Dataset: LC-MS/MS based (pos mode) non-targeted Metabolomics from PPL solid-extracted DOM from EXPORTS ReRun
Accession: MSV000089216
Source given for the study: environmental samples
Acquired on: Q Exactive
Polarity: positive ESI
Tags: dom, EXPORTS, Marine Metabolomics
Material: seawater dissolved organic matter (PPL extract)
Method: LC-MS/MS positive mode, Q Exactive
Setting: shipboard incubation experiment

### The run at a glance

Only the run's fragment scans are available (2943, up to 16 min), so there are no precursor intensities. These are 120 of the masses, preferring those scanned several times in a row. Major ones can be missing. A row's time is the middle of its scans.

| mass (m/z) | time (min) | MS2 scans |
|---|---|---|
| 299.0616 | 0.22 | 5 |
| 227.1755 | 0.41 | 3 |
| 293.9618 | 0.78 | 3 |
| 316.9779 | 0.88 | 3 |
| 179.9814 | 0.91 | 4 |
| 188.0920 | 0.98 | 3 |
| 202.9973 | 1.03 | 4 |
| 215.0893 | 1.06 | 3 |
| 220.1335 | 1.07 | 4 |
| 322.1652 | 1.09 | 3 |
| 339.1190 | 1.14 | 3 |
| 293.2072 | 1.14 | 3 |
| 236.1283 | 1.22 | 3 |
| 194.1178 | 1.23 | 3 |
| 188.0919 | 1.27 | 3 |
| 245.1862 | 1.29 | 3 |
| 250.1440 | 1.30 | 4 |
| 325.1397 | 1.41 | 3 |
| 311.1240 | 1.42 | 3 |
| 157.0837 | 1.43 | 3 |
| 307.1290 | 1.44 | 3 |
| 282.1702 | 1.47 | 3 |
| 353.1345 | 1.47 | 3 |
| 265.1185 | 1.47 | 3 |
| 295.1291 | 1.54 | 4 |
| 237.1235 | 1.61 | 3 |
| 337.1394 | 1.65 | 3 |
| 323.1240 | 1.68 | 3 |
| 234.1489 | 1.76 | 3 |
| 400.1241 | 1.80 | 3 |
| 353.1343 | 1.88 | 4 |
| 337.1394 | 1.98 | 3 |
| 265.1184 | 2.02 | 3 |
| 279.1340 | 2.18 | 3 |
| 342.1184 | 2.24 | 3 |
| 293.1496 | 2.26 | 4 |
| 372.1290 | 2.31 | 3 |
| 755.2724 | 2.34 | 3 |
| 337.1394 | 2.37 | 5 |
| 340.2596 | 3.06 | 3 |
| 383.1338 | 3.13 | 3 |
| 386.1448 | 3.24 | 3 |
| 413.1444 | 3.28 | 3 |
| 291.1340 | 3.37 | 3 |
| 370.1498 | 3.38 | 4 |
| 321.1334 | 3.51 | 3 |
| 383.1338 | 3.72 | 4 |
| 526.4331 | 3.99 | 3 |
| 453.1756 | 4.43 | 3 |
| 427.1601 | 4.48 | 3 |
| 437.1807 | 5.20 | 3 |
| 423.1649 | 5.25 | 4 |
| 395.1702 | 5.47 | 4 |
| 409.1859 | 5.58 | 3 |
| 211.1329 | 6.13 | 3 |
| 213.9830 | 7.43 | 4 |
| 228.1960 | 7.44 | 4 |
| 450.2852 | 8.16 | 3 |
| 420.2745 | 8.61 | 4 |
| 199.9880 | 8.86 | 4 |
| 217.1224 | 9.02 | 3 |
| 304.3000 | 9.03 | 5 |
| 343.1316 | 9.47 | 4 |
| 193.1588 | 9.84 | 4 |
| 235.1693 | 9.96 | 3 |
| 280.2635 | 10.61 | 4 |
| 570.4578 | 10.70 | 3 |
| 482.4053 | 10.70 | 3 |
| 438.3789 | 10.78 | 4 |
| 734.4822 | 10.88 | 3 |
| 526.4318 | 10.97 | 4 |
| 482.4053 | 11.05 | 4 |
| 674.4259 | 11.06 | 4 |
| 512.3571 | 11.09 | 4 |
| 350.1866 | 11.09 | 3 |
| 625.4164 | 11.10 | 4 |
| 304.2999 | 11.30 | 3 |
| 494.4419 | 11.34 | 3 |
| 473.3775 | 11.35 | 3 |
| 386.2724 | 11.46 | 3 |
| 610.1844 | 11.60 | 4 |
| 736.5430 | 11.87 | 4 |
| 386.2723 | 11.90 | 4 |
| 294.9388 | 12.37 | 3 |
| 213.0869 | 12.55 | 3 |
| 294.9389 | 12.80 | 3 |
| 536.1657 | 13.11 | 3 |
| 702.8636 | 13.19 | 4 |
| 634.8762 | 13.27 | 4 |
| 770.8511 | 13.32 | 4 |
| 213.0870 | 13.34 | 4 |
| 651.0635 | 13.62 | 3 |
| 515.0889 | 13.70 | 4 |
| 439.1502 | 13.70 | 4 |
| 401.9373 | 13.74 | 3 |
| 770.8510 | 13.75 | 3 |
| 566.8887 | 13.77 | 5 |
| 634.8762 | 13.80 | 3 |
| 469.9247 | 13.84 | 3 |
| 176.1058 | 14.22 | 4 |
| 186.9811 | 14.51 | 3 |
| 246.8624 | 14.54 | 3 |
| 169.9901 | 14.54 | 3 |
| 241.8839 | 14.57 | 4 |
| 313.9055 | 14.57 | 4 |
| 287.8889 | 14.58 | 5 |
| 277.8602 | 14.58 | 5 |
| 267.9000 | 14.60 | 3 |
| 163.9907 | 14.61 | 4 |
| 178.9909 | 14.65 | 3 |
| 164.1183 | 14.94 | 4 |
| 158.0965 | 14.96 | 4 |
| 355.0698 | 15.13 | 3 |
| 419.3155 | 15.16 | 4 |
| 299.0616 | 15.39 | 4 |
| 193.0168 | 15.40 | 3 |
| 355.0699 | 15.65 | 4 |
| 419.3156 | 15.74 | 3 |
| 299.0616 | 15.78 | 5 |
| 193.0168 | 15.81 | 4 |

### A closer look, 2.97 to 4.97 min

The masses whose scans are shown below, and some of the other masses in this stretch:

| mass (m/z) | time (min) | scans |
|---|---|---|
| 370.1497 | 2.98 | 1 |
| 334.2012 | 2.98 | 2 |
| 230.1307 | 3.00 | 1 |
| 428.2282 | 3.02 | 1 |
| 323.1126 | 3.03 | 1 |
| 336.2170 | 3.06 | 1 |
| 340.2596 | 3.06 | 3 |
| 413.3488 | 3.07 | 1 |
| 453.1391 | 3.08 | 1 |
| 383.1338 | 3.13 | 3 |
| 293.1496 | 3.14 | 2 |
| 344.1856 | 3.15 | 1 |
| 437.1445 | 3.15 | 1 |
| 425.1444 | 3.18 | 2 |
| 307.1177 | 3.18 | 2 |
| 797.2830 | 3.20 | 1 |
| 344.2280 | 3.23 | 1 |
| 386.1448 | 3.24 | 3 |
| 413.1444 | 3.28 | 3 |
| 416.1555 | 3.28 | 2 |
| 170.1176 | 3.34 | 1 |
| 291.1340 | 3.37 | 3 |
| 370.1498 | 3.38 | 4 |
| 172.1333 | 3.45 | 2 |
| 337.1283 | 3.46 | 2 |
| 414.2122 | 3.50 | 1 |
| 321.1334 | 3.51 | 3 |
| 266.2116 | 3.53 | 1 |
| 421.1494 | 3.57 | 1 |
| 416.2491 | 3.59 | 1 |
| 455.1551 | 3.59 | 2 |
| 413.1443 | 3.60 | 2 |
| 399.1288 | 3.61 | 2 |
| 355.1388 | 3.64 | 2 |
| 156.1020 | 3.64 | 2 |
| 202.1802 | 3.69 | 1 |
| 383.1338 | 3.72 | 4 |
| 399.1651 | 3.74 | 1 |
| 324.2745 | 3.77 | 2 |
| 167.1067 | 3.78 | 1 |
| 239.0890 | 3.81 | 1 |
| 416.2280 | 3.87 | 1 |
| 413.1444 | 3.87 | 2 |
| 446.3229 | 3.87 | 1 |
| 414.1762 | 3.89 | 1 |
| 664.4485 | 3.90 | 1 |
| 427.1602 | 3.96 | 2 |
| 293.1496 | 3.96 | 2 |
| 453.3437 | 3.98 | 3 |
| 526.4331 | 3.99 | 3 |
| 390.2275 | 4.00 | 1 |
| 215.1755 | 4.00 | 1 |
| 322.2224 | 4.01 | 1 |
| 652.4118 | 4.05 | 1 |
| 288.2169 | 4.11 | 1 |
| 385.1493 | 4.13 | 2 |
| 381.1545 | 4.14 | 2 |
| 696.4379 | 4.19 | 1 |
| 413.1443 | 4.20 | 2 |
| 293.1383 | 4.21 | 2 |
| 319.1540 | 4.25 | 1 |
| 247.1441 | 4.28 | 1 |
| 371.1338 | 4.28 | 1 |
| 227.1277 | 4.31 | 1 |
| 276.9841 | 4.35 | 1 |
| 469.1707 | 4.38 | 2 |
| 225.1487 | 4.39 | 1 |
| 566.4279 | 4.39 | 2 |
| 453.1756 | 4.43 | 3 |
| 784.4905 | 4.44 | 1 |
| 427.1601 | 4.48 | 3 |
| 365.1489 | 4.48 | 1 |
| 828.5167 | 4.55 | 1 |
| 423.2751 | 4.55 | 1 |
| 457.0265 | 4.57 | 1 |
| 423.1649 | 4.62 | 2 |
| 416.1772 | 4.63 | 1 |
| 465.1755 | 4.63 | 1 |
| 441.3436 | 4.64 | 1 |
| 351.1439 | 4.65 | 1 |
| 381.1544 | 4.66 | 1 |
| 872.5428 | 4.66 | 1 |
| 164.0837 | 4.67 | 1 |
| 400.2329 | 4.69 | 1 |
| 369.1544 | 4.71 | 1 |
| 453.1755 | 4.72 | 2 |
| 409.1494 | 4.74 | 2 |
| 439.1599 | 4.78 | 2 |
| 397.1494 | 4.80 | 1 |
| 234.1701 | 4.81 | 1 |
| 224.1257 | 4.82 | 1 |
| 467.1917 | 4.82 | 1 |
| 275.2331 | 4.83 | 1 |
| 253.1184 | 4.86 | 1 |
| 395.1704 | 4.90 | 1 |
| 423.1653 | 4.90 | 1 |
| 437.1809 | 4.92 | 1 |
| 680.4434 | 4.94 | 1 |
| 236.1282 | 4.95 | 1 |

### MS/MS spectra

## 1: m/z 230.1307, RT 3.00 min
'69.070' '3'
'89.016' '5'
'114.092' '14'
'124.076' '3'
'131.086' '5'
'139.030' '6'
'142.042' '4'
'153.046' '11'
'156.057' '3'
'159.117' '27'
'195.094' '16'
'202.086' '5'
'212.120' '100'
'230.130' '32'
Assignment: Mass differences fit H2O to 212.120, H2O + NH3 to 195.094. Low-mass fragments fit 114.092 C6H12NO+. No formula scored well. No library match.

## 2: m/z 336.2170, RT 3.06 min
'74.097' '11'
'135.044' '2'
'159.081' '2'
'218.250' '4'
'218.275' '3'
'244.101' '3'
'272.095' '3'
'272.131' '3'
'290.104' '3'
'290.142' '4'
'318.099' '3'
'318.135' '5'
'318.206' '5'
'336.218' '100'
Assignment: Ion C19H30NO4+, likely [M+H]+ of C19H29NO4; structure open.

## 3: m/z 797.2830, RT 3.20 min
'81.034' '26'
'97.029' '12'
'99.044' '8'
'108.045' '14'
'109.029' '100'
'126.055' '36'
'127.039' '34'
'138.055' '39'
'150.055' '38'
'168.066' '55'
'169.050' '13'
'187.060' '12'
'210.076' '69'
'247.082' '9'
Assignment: Best ion formula, uncertain: C32H49N2O21+.
Peak formulas, by exact mass:
- m/z 247.082 C10H15O7+
- m/z 210.076 C10H12NO4+
- m/z 187.060 C8H11O5+
- m/z 169.050 C8H9O4+
- m/z 168.066 C8H10NO3+
- m/z 150.055 C8H8NO2+
- m/z 138.055 C7H8NO2+
- m/z 127.039 C6H7O3+
- m/z 126.055 C6H8NO2+
- m/z 109.029 C6H5O2+
- m/z 108.045 C6H6NO+
- m/z 99.044 C5H7O2+
- m/z 97.029 C5H5O2+
- m/z 81.034 C5H5O+

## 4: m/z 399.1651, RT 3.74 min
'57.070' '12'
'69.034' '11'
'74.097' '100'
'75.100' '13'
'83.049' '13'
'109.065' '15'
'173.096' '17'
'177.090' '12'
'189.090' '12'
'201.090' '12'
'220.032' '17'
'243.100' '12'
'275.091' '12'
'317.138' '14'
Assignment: The ion is C19H27O9+. This ion alone may not settle the call.

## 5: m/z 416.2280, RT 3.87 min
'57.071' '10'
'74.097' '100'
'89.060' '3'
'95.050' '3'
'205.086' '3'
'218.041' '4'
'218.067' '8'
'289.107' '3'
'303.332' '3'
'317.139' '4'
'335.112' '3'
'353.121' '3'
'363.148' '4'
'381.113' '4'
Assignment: Best ion formula, uncertain: C20H34NO8+. This spectrum alone may not be enough to confirm it.
Peak formulas, by exact mass:
- m/z 317.139 C18H21O5+
- m/z 218.067 C8H12NO6+
- m/z 74.097 C4H12N+
- m/z 57.071 C4H9+

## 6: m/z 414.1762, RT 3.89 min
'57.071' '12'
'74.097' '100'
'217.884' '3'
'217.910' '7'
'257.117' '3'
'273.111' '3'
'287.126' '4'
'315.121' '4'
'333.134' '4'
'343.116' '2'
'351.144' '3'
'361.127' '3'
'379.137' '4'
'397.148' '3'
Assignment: Best ion formula, uncertain: C19H28NO9+. This scan alone may not settle the call.
Peak formulas, by exact mass:
- m/z 333.134 C18H21O6+
- m/z 57.071 C4H9+

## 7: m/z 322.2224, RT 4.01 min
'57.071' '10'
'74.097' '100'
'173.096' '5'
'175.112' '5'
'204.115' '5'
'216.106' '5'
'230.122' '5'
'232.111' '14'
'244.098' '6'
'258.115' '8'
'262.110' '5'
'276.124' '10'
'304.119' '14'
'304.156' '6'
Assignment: Low-mass fragments fit 74.097 C4H12N+. Candidate ion formulas, none certain: C15H32NO6+ 0.25. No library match.

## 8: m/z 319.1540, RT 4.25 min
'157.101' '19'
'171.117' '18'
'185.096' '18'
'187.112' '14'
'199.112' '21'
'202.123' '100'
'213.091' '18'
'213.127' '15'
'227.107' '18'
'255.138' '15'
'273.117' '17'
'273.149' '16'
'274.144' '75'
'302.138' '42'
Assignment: Mass differences fit CH2O2 to 273.149, CH2O2 + H2O to 255.138, C5H8O4 to 187.112, C6H10O5 to 157.101. Low-mass fragments fit 157.101 C12H13+. No formula scored well. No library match.

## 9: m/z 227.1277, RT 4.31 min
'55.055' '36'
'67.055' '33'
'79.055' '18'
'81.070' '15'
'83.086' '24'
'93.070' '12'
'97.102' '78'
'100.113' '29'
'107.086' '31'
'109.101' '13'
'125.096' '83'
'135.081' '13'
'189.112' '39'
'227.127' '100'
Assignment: Mass differences fit C6H10O4 to 81.070. Low-mass fragments fit 135.081 C9H11O+, 125.096 C8H13O+, 109.101 C8H13+, 107.086 C8H11+, 97.102 C7H13+, 93.070 C7H9+, 83.086 C6H11+, 81.070 C6H9+, 79.055 C6H7+, 67.055 C5H7+. No formula scored well. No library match.

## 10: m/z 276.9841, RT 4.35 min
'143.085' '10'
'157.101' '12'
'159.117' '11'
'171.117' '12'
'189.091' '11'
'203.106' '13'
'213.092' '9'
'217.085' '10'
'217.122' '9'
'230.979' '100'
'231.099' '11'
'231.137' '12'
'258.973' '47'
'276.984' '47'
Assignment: Likely inorganic or metal-containing ion. This scan alone may not settle the call.

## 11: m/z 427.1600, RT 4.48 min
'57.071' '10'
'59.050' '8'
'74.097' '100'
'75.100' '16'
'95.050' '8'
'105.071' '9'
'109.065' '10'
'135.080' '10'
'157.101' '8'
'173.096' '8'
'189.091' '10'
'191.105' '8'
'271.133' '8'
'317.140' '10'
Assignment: The ion is C20H27O10+. This scan alone may not settle the call. Some main peaks are unassigned, so the spectrum may be mixed.

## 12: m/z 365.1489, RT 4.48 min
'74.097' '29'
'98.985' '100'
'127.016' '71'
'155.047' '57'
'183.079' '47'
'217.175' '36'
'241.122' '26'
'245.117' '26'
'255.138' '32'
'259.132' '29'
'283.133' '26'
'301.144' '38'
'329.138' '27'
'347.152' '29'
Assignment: The ion is C12H31O8P2+.

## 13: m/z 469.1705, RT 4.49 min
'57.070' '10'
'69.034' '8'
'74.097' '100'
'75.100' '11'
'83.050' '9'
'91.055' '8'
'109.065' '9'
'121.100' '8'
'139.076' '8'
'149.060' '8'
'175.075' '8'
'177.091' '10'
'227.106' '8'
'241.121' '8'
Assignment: Low-mass fragments fit 139.076 C8H11O2+, 109.065 C7H9O+, 91.055 C7H7+, 83.050 C5H7O+, 74.097 C4H12N+, 69.034 C4H5O+, 57.070 C4H9+. No formula scored well. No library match.

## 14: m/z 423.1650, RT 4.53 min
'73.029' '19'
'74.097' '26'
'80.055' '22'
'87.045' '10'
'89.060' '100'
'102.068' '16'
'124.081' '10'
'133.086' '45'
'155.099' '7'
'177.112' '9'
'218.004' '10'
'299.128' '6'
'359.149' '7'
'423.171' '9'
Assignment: Best ion formula, uncertain: C21H27O9+.
Peak formulas, by exact mass:
- m/z 423.171 precursor
- m/z 299.128 C18H19O4+
- m/z 177.112 C8H17O4+
- m/z 133.086 C6H13O3+
- m/z 89.060 C4H9O2+
- m/z 87.045 C4H7O2+
- m/z 73.029 C3H5O2+

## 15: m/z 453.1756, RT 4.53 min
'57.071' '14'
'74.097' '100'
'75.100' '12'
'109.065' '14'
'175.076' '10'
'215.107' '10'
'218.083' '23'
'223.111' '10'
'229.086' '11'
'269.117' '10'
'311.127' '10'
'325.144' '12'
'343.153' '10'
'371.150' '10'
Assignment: Best ion formula, uncertain: C22H29O10+. Some main peaks are unassigned, so the spectrum may be mixed.

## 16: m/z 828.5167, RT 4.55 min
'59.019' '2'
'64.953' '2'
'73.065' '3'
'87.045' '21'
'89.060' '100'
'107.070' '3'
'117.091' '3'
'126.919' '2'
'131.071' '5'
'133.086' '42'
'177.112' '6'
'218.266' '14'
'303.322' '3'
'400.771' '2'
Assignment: [M+NH4]+ of C36H74O19; best candidate, uncertain: OCCOCCOCCOCCOCCOCCOCCOCCOCCOCCOCCOCCOCCOCCOCCOCCOCCOCCO. Likely class: Organooxygen compounds.
Peak formulas, by exact mass:
- m/z 133.086 C6H13O3+
- m/z 131.071 C6H11O3+
- m/z 89.060 C4H9O2+
- m/z 87.045 C4H7O2+
Structure candidates for C36H74O19 [M+NH4]+, most likely first:
- OCCOCCOCCOCCOCCOCCOCCOCCOCCOCCOCCOCCOCCOCCOCCOCCOCCOCCO, p=0.69
- not listed, p=0.31

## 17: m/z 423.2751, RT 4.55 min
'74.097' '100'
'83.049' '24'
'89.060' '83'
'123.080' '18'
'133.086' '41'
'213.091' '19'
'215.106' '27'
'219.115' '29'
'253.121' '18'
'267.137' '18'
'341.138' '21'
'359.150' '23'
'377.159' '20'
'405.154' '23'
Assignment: Low-mass fragments fit 133.086 C6H13O3+, 89.060 C4H9O2+, 83.049 C5H7O+, 74.097 C4H12N+. No formula scored well. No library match.

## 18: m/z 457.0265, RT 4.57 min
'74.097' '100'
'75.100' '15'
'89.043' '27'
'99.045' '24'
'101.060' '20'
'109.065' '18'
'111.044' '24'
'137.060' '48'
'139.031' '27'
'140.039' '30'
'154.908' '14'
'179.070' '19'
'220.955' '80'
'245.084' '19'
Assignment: Low-mass fragments fit 111.044 C6H7O2+, 109.065 C7H9O+, 101.060 C5H9O2+, 99.045 C5H7O2+, 74.097 C4H12N+. No formula scored well. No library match.

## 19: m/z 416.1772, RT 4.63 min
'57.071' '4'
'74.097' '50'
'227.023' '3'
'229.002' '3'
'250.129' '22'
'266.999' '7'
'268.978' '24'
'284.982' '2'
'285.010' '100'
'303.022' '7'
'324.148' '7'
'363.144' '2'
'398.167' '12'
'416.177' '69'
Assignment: Likely siloxane background ion.

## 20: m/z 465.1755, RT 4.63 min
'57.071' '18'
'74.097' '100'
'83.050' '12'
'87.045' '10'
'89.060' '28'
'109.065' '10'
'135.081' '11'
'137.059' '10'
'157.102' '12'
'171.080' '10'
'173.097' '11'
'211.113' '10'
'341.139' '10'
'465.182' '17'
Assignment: Low-mass fragments fit 157.102 C12H13+, 135.081 C9H11O+, 109.065 C7H9O+, 89.060 C4H9O2+, 87.045 C4H7O2+, 83.050 C5H7O+, 74.097 C4H12N+. No formula scored well. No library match.

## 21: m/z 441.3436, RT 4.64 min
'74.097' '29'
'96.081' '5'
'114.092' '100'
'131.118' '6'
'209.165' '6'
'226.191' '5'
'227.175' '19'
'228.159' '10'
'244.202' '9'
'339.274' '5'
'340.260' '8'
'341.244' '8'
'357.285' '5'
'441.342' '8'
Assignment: Best ion formula, uncertain: C23H45N4O4+.
Peak formulas, by exact mass:
- m/z 441.342 precursor
- m/z 341.244 C18H33N2O4+
- m/z 340.260 C18H34N3O3+
- m/z 244.202 C12H26N3O2+
- m/z 228.159 C12H22NO3+
- m/z 227.175 C12H23N2O2+
- m/z 209.165 C12H21N2O+
- m/z 131.118 C6H15N2O+
- m/z 114.092 C6H12NO+
- m/z 96.081 C6H10N+
- m/z 74.097 C4H12N+

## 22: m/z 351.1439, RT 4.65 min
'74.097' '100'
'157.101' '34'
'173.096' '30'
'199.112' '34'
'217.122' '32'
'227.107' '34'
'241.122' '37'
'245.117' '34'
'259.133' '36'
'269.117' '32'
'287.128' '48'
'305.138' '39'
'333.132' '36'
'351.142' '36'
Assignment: Ion C18H23O7+, likely [M+H]+ of C18H22O7; structure open.
Peak formulas, by exact mass:
- m/z 351.142 precursor
- m/z 259.133 C16H19O3+ loss of C2H4O4
- m/z 245.117 C15H17O3+
- m/z 241.122 C16H17O2+
- m/z 227.107 C15H15O2+
- m/z 199.112 C14H15O+
- m/z 173.096 C12H13O+
- m/z 157.101 C12H13+

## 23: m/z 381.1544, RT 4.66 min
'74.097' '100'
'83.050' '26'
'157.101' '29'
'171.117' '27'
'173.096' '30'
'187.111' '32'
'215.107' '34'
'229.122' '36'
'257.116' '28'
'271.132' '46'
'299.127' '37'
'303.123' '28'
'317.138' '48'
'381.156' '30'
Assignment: Ion C19H25O8+, likely [M+H]+ of C19H24O8; structure open.
Peak formulas, by exact mass:
- m/z 381.156 precursor
- m/z 303.123 C17H19O5+ loss of C2H6O3
- m/z 215.107 C14H15O2+
- m/z 173.096 C12H13O+
- m/z 171.117 C13H15+
- m/z 157.101 C12H13+
- m/z 83.050 C5H7O+

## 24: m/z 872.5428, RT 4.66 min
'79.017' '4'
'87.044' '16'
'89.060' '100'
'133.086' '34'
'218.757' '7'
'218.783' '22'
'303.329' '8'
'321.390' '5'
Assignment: Likely OCCOCCOCCOCCOCCOCCOCCOCCOCCOCCOCCOCCOCCOCCOCCOCCOCCOCCOCCO (C38H78O20, [M+NH4]+). Likely class: Organooxygen compounds.
Peak formulas, by exact mass:
- m/z 133.086 C6H13O3+
- m/z 89.060 C4H9O2+
- m/z 87.044 C4H7O2+
Structure candidates for C38H78O20 [M+NH4]+, most likely first:
- OCCOCCOCCOCCOCCOCCOCCOCCOCCOCCOCCOCCOCCOCCOCCOCCOCCOCCOCCO, p=0.70
- not listed, p=0.30

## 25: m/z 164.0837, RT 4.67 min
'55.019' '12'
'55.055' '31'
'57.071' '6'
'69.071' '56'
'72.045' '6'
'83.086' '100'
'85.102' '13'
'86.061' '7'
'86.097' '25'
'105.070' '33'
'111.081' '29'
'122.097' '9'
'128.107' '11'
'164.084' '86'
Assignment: Mass differences fit HCl to 128.107. Low-mass fragments fit 128.107 C7H14NO+, 111.081 C7H11O+, 105.070 C8H9+, 86.097 C5H12N+, 86.061 C4H8NO+, 85.102 C6H13+, 83.086 C6H11+, 72.045 C3H6NO+, 69.071 C5H9+. No formula scored well. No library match.

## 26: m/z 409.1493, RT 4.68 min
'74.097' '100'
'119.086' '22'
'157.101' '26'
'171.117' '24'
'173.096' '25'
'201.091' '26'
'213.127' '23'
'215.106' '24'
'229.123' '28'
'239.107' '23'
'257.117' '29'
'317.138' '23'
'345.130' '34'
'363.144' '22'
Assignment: Ion C20H25O9+, likely [M+H]+ of C20H24O9; structure open.
Peak formulas, by exact mass:
- m/z 363.144 C19H23O7+ loss of CH2O2
- m/z 239.107 C16H15O2+
- m/z 229.123 C15H17O2+
- m/z 213.127 C15H17O+
- m/z 173.096 C12H13O+
- m/z 171.117 C13H15+
- m/z 157.101 C12H13+
- m/z 119.086 C9H11+
Structure candidates for C20H24O9 [M+H]+, most likely first:
- Eurycomanone, C=C1C(O)C2(O)OCC34C(CC5C(C)=CC(=O)C(O)C5(C)C23)OC(=O)C(O)C14O, p=0.20
- CC1=CC(=O)C(O)C2(C)C1CC1OC(=O)C(O)C3(O)C(C)C4(O)C(=O)OCC13C42, p=0.11
- CC1C(=O)OC2C(O)C34C5CC(C(C)(C)C)C36CC(=O)OC6OC4(C(=O)O5)C12O, p=0.07
- CC1C(=O)OC2CC34C5OC(=O)C3(OC3OC(=O)C(O)C34C(C(C)(C)C)C5O)C21, p=0.04
- not listed, p=0.58

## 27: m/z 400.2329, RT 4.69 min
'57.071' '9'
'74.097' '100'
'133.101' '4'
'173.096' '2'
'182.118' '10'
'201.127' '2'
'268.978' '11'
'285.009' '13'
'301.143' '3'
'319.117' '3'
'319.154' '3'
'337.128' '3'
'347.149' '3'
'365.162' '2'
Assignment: Best ion formula, uncertain: C20H34NO7+. This scan alone may not settle the call.
Peak formulas, by exact mass:
- m/z 182.118 C10H16NO2+
- m/z 57.071 C4H9+

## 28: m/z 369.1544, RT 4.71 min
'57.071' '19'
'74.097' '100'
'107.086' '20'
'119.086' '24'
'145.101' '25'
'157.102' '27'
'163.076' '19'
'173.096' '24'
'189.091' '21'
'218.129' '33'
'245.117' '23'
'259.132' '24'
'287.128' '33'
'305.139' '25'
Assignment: Ion C18H25O8+, likely [M+H]+ of C18H24O8; structure open.
Peak formulas, by exact mass:
- m/z 305.139 C17H21O5+ loss of CH2O2 + H2O
- m/z 245.117 C15H17O3+
- m/z 189.091 C12H13O2+
- m/z 173.096 C12H13O+
- m/z 163.076 C10H11O2+
- m/z 157.102 C12H13+
- m/z 145.101 C11H13+
- m/z 119.086 C9H11+
- m/z 107.086 C8H11+
- m/z 57.071 C4H9+

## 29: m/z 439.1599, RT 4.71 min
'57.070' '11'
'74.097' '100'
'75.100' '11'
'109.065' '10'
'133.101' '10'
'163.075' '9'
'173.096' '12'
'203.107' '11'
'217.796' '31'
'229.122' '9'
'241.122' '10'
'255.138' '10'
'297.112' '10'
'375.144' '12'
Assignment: Best ion formula, uncertain: C21H27O10+. This scan alone may not settle the call. Some main peaks are unassigned, so the spectrum may be mixed.

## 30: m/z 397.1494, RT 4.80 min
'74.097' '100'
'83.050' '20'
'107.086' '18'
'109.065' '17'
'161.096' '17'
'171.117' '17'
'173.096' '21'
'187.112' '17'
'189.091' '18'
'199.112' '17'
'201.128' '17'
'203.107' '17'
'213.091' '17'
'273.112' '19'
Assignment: Ion C19H25O9+, likely [M+H]+ of C19H24O9; structure open.
Peak formulas, by exact mass:
- m/z 273.112 C16H17O4+
- m/z 203.107 C13H15O2+
- m/z 201.128 C14H17O+
- m/z 199.112 C14H15O+
- m/z 189.091 C12H13O2+
- m/z 187.112 C13H15O+
- m/z 173.096 C12H13O+
- m/z 171.117 C13H15+
- m/z 161.096 C11H13O+
- m/z 109.065 C7H9O+
- m/z 107.086 C8H11+
- m/z 83.050 C5H7O+

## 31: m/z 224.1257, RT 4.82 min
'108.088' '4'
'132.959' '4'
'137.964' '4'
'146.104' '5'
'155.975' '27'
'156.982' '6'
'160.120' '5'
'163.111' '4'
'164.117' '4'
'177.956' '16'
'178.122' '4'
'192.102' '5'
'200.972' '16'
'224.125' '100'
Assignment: The ion is C10H19NNaO3+. This ion alone may not settle the call.

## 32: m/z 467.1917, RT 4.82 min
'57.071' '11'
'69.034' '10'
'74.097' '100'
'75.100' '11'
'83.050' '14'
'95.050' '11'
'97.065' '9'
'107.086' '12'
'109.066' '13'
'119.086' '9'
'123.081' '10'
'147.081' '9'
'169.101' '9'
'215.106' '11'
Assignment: Best ion formula, uncertain: C23H31O10+. This ion alone may not settle the call. Some main peaks are unassigned, so the spectrum may be mixed.

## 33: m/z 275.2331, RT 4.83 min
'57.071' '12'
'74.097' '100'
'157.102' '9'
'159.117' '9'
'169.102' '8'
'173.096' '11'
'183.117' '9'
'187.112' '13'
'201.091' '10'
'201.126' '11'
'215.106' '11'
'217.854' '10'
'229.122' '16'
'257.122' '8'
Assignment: Low-mass fragments fit 74.097 C4H12N+. No formula scored well. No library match.

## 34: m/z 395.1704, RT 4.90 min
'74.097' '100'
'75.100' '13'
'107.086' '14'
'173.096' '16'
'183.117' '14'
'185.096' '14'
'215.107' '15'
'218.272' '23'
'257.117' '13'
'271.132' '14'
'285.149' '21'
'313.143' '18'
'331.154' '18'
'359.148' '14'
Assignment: Ion C20H27O8+, likely [M+H]+ of C20H26O8; structure open.
Peak formulas, by exact mass:
- m/z 331.154 C19H23O5+ loss of CH2O2 + H2O
- m/z 285.149 C18H21O3+
- m/z 257.117 C16H17O3+
- m/z 215.107 C14H15O2+
- m/z 185.096 C13H13O+
- m/z 183.117 C14H15+
- m/z 173.096 C12H13O+
- m/z 107.086 C8H11+
Structure candidates for C20H26O8 [M+H]+, most likely first:
- Glaucarubolone, CC1=CC(=O)C(O)C2(C)C1CC1OC(=O)C(O)C3C(C)C(O)C4(O)OCC13C42, p=0.13
- CC1=CC(=O)CC2(C)C1CC1OC(=O)C(O)C3(O)C4(C)OCC13C2C(O)C4O, p=0.03
- not listed, p=0.84

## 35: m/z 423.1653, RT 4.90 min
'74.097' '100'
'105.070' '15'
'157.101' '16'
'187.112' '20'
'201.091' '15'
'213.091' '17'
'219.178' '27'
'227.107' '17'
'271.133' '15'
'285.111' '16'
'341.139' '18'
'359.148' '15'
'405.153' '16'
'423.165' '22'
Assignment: Best ion formula, uncertain: C21H27O9+.
Peak formulas, by exact mass:
- m/z 423.165 precursor
- m/z 341.139 C20H21O5+
- m/z 271.133 C17H19O3+
- m/z 227.107 C15H15O2+
- m/z 213.091 C14H13O2+
- m/z 201.091 C13H13O2+
- m/z 187.112 C13H15O+
- m/z 157.101 C12H13+
- m/z 105.070 C8H9+

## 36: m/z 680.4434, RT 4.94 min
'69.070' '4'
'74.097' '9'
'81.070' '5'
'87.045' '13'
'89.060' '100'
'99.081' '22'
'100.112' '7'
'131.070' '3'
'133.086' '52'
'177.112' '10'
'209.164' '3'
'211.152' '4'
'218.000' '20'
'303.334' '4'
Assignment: [M+NH4]+ of C30H62O15; a weak lead is OCCOCCOCCOCCOCCOCCOCCCCOCCOCCOCCOCCOCCOCCOCCO or something close to it. Likely class: Organooxygen compounds.
Peak formulas, by exact mass:
- m/z 177.112 C8H17O4+
- m/z 133.086 C6H13O3+
- m/z 99.081 C6H11O+
- m/z 89.060 C4H9O2+
- m/z 87.045 C4H7O2+
- m/z 81.070 C6H9+
- m/z 69.070 C5H9+

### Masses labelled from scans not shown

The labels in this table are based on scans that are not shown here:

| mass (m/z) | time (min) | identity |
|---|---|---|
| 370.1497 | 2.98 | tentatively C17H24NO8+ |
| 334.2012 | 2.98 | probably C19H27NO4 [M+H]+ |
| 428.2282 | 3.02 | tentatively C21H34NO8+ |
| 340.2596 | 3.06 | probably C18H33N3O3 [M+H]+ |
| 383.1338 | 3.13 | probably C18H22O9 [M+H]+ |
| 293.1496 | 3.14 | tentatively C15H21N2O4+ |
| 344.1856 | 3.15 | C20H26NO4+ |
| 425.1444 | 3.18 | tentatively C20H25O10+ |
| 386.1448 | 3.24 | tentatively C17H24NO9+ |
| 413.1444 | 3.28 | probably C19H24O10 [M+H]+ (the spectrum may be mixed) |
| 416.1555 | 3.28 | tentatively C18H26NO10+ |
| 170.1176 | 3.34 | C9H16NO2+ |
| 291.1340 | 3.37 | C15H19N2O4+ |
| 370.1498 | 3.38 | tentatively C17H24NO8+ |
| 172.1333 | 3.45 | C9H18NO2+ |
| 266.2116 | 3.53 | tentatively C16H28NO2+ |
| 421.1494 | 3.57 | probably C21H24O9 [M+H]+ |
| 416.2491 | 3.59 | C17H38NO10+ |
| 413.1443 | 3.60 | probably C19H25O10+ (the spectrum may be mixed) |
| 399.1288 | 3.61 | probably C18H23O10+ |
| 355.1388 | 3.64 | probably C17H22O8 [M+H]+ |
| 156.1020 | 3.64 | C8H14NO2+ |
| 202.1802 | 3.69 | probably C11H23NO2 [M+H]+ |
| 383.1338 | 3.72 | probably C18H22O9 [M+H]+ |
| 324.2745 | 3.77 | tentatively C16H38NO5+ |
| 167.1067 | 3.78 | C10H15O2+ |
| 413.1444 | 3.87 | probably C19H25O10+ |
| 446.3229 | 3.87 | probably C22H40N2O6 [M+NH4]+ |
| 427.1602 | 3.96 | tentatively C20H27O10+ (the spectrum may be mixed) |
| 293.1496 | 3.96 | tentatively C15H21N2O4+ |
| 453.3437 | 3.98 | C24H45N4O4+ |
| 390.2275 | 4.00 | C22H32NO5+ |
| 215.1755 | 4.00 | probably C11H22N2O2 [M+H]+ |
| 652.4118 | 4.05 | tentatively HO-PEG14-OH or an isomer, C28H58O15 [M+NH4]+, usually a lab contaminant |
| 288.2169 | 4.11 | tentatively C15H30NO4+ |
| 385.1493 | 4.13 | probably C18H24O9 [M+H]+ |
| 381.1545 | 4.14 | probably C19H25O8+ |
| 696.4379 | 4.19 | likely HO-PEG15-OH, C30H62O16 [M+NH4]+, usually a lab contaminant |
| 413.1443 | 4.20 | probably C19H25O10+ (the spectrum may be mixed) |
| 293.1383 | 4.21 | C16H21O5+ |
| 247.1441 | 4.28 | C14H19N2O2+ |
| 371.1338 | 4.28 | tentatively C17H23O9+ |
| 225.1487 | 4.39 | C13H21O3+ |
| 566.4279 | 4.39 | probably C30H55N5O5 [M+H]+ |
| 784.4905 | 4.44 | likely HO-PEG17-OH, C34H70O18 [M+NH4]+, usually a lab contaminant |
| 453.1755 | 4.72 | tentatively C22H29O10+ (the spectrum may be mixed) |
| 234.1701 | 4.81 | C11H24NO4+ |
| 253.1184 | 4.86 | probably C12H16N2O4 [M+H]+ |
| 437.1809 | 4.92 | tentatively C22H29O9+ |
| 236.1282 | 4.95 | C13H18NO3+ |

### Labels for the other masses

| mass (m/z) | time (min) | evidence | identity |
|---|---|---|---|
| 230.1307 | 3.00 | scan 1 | not assigned |
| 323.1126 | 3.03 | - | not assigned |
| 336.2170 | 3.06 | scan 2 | probably C19H29NO4 [M+H]+ |
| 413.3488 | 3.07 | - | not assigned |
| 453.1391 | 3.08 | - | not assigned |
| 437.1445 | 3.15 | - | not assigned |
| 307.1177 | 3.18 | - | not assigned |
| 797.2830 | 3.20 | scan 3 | tentatively C32H49N2O21+ |
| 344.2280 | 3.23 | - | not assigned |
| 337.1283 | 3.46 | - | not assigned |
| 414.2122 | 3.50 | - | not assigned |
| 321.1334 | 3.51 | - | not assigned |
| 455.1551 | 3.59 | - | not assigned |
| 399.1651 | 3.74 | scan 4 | probably C19H27O9+ |
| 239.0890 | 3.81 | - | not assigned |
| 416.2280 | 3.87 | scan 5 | tentatively C20H34NO8+ |
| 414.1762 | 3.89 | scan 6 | tentatively C19H28NO9+ |
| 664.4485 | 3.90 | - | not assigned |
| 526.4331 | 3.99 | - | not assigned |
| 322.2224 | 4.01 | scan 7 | not assigned |
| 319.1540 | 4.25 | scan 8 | not assigned |
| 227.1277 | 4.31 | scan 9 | not assigned |
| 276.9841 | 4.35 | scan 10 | probably an inorganic or metal-containing ion |
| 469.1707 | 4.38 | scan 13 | not assigned |
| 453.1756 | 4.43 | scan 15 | tentatively C22H29O10+ (the spectrum may be mixed) |
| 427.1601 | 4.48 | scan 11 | probably C20H27O10+ (the spectrum may be mixed) |
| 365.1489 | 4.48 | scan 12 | probably C12H31O8P2+ |
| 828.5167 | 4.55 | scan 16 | tentatively OCCOCCOCCOCCOCCOCCOCCOCCOCCOCCOCCOCCOCCOCCOCCOCCOCCOCCO, C36H74O19 [M+NH4]+, usually a lab contaminant |
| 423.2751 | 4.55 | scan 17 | not assigned |
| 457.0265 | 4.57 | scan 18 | not assigned |
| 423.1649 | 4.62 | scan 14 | tentatively C21H27O9+ |
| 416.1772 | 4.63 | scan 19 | probably a siloxane background ion |
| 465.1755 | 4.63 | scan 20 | not assigned |
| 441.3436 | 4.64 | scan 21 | tentatively C23H45N4O4+ |
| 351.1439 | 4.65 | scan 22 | probably C18H22O7 [M+H]+ |
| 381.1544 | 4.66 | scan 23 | probably C19H24O8 [M+H]+ |
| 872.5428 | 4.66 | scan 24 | likely OCCOCCOCCOCCOCCOCCOCCOCCOCCOCCOCCOCCOCCOCCOCCOCCOCCOCCOCCO, C38H78O20 [M+NH4]+, usually a lab contaminant |
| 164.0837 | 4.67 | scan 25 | not assigned |
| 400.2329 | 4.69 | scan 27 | tentatively C20H34NO7+ |
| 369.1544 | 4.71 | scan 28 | probably C18H24O8 [M+H]+ |
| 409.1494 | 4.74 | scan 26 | probably C20H24O9 [M+H]+ |
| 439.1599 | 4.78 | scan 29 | tentatively C21H27O10+ (the spectrum may be mixed) |
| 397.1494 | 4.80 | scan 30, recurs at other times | probably C19H24O9 [M+H]+ (perhaps background, or a peak's tail) |
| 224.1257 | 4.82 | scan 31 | probably C10H19NNaO3+ |
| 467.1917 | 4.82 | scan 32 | tentatively C23H31O10+ (the spectrum may be mixed) |
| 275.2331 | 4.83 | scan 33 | not assigned |
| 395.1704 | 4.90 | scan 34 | probably C20H26O8 [M+H]+ |
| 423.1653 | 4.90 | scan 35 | tentatively C21H27O9+ |
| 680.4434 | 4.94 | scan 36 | tentatively OCCOCCOCCOCCOCCOCCOCCCCOCCOCCOCCOCCOCCOCCOCCO or an isomer, C30H62O15 [M+NH4]+, usually a lab contaminant |